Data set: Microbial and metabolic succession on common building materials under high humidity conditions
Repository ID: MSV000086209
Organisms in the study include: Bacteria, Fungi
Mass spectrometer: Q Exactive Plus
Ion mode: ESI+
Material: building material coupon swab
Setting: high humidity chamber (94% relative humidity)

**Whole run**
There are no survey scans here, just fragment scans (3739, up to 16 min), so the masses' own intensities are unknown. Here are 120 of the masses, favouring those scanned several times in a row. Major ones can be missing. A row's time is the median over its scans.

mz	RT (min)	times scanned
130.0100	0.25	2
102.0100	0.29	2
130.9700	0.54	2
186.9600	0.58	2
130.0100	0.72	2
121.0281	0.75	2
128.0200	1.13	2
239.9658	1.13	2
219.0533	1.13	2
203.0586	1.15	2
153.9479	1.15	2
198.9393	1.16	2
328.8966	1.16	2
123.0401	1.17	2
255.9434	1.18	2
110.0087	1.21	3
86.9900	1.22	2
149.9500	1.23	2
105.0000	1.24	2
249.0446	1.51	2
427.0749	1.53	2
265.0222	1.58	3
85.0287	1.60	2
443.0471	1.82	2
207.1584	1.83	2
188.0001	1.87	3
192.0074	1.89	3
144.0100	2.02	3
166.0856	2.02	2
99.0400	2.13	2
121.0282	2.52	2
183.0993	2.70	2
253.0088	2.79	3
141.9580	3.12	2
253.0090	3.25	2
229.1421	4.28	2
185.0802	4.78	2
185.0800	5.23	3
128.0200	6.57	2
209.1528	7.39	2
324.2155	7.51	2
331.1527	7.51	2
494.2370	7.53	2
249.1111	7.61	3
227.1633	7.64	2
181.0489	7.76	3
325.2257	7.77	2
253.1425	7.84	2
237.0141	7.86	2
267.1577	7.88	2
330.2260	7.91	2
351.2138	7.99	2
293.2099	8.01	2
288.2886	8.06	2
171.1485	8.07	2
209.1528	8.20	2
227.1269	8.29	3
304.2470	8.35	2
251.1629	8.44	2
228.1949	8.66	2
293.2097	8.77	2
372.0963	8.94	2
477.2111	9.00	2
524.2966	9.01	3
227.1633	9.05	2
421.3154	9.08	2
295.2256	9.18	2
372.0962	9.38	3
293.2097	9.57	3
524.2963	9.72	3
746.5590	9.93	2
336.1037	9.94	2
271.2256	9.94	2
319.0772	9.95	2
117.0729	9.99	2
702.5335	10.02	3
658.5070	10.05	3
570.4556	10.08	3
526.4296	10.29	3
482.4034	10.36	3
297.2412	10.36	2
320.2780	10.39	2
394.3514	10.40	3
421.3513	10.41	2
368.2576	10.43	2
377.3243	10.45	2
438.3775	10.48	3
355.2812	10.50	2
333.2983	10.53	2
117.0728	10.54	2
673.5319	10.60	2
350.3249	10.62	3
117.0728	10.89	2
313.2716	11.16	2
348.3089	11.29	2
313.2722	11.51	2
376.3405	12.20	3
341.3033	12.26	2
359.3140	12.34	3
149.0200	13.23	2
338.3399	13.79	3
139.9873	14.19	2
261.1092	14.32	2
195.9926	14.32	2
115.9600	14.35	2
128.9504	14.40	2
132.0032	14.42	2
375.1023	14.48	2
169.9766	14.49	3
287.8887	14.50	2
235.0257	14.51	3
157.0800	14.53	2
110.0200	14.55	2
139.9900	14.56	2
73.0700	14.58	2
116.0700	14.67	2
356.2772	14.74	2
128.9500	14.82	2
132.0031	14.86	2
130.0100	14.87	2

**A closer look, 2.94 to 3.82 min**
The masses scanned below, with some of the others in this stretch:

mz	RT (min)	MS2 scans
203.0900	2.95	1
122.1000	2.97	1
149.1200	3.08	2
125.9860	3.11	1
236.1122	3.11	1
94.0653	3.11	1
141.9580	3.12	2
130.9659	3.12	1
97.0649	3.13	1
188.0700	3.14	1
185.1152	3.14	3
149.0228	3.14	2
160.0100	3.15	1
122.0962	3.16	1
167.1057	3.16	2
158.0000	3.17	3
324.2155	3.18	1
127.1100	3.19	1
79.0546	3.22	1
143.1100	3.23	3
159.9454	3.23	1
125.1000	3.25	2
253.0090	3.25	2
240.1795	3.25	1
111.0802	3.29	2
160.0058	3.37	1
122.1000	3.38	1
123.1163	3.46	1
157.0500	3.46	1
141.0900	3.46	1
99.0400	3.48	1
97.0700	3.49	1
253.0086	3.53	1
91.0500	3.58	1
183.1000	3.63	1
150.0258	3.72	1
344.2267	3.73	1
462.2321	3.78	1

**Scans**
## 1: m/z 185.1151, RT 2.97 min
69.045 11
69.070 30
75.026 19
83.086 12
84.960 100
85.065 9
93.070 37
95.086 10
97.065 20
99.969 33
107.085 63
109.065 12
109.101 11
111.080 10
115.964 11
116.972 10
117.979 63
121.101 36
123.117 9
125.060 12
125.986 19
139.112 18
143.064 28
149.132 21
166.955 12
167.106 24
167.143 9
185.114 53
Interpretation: Precursor loses H2O to 167.106, CH2O2 + H2O to 121.101. Low-mass fragments fit 121.101 C9H13+. Formula: undetermined. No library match.

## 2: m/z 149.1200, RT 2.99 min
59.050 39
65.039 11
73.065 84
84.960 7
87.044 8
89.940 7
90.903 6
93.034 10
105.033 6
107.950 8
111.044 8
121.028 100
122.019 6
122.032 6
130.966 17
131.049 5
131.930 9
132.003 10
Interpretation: Formula: undetermined. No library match.

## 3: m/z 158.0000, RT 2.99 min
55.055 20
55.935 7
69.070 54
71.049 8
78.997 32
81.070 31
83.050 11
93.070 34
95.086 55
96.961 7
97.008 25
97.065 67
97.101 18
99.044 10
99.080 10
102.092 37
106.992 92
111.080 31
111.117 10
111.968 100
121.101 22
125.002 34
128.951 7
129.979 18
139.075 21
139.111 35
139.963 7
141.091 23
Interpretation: Formula: undetermined. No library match.

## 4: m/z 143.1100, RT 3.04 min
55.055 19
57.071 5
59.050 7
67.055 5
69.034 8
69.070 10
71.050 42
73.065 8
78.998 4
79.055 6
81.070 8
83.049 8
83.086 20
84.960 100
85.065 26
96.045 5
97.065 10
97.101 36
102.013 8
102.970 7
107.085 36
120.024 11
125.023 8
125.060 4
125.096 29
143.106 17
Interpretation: Formula: undetermined. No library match.

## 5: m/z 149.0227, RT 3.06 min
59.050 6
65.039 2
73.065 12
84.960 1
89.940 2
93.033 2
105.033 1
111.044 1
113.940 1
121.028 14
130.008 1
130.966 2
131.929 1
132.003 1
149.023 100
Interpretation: Precursor loses CO to 121.028. The ion is C8H5O3+. This scan alone may not settle the call.

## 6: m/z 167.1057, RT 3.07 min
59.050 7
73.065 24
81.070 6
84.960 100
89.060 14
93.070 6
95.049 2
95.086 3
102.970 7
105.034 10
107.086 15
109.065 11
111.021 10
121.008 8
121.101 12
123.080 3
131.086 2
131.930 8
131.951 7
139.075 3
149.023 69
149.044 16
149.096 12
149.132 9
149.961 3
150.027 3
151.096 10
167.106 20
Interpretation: Precursor loses H2O to 149.096, CH2O2 to 121.101, C2H4O2 to 107.086, C6H6 to 89.060. Likely formula C10H14O2 ([M+H]+, ion C10H15O2+). Much of the strong signal is not assigned to this ion.

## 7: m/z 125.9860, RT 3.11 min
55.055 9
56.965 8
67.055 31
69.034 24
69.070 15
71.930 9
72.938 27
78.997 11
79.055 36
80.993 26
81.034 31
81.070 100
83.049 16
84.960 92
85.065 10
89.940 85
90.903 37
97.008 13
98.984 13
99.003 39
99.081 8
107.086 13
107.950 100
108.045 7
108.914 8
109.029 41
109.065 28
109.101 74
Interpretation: Formula: undetermined. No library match.

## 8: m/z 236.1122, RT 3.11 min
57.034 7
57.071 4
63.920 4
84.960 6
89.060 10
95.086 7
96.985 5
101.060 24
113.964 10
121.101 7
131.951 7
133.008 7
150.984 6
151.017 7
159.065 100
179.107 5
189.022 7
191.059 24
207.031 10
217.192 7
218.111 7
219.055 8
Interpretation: [M+NH4]+ of C9H14O6; best candidate, uncertain: triacetin, CC(=O)OCC(COC(C)=O)OC(C)=O. (p = 0.55).
Possible structures for C9H14O6 [M+NH4]+ (probability):
  triacetin, CC(=O)OCC(COC(C)=O)OC(C)=O 0.55
  1,1-diacetyloxypropan-2-yl acetate, CC(=O)OC(C)C(OC(C)=O)OC(C)=O 0.07
  not listed 0.38

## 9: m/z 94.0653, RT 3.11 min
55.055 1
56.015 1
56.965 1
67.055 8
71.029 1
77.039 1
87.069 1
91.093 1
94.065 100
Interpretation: Precursor loses NH3 to 77.039, HCN to 67.055. Ion formula probably C6H8N+. (p = 0.58)

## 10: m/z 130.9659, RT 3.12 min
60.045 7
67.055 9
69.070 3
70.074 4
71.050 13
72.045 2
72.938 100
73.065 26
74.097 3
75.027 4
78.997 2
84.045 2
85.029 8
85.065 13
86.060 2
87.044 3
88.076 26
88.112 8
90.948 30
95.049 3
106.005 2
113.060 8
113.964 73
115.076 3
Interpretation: Likely iron adduct ion: FeC2H5NO2+. (p = 0.97)

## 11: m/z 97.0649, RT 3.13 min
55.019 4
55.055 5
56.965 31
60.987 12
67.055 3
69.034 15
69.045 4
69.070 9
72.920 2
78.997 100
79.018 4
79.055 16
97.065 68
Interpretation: Precursor loses H2O to 79.055, C2H4 to 69.034. Ion formula probably C6H9O+. This scan alone may not settle the call.

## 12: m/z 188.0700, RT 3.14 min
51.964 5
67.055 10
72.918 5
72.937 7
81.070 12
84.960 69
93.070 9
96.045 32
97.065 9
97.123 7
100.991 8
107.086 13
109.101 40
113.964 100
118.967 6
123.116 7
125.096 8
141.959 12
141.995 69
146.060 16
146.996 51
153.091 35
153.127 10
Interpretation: Precursor loses C2H2O to 146.060. Ion formula probably C11H10NO2+. Much of the strong signal is not assigned to this ion.

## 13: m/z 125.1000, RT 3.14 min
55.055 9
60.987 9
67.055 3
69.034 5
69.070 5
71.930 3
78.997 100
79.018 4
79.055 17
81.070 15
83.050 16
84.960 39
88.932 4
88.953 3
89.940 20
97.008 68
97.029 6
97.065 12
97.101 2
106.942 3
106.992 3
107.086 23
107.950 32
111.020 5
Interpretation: Formula: undetermined. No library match.

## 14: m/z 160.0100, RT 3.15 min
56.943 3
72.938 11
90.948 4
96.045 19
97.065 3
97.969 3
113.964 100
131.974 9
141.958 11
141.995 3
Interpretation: Likely inorganic or metal-containing ion. (p = 0.80)

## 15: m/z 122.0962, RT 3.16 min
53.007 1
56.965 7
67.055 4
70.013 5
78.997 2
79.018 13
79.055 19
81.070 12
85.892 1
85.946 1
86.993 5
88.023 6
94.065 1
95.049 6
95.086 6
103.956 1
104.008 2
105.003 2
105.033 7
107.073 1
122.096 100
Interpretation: Precursor loses HCN to 95.086. The ion is C8H12N+. This scan alone may not settle the call.

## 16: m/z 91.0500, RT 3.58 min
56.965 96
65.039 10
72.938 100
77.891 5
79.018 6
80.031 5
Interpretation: Formula: undetermined. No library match.

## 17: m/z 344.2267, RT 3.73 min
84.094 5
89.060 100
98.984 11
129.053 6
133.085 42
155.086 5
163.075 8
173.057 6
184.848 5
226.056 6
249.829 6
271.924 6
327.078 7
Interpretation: C14H30O8, seen as [M+NH4]+; assigned to heptaethylene glycol, OCCOCCOCCOCCOCCOCCOCCO. (p = 0.90). Likely class: Organooxygen compounds.
Possible structures for C14H30O8 [M+NH4]+ (probability):
  heptaethylene glycol, OCCOCCOCCOCCOCCOCCOCCO 0.90
  not listed 0.10

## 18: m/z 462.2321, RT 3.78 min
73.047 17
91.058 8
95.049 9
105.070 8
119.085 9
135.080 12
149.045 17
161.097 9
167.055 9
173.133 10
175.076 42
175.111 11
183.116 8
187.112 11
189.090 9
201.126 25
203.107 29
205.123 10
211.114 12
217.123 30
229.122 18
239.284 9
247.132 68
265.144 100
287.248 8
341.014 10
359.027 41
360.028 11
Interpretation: Likely formula C21H32O10 ([M+NH4]+, ion C21H36NO10+). (p = 0.87).
Possible structures for C21H32O10 [M+NH4]+ (probability):
  dihydrophaseic acid 4-O-glucoside, CC(C=CC1(O)C2(C)COC1(C)CC(OC1OC(CO)C(O)C(O)C1O)C2)=CC(=O)O 0.43
  not listed 0.57

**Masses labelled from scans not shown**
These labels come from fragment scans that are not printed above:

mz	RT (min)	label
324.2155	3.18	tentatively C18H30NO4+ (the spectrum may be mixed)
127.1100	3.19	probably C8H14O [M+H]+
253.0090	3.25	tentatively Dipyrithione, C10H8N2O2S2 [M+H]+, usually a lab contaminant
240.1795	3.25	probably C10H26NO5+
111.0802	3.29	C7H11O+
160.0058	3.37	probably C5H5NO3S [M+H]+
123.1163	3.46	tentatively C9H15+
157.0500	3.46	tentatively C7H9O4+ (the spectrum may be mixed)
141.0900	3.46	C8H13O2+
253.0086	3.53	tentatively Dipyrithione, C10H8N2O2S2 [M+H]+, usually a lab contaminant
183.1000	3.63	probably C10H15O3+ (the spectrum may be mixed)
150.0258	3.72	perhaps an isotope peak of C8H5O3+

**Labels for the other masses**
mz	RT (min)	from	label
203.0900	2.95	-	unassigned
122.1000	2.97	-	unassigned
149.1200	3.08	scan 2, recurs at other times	unassigned (perhaps background, or a peak's tail)
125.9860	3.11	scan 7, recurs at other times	unassigned (perhaps background, or a peak's tail)
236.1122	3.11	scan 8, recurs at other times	tentatively triacetin, C9H14O6 [M+NH4]+ (perhaps background, or a peak's tail)
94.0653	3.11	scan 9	tentatively C6H8N+
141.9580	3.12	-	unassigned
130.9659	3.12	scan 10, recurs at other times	probably an iron adduct ion (perhaps background, or a peak's tail)
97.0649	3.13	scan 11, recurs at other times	tentatively C6H9O+ (perhaps background, or a peak's tail)
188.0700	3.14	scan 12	tentatively C11H10NO2+ (the spectrum may be mixed)
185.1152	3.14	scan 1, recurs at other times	unassigned (perhaps background, or a peak's tail)
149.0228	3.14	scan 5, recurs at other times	probably C8H5O3+ (perhaps background, or a peak's tail)
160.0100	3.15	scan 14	probably an inorganic or metal-containing ion
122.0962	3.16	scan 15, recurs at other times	probably C8H12N+ (perhaps background, or a peak's tail)
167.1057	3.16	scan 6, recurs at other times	probably C10H14O2 [M+H]+ (the spectrum may be mixed) (perhaps background, or a peak's tail)
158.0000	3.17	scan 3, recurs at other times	unassigned (perhaps background, or a peak's tail)
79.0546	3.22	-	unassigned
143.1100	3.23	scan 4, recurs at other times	unassigned (perhaps background, or a peak's tail)
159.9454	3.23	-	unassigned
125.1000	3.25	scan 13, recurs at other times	unassigned (perhaps background, or a peak's tail)
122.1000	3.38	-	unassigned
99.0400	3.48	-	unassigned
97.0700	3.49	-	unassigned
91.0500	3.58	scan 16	unassigned
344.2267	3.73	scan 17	heptaethylene glycol, C14H30O8 [M+NH4]+, usually a lab contaminant
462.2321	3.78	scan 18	probably C21H32O10 [M+NH4]+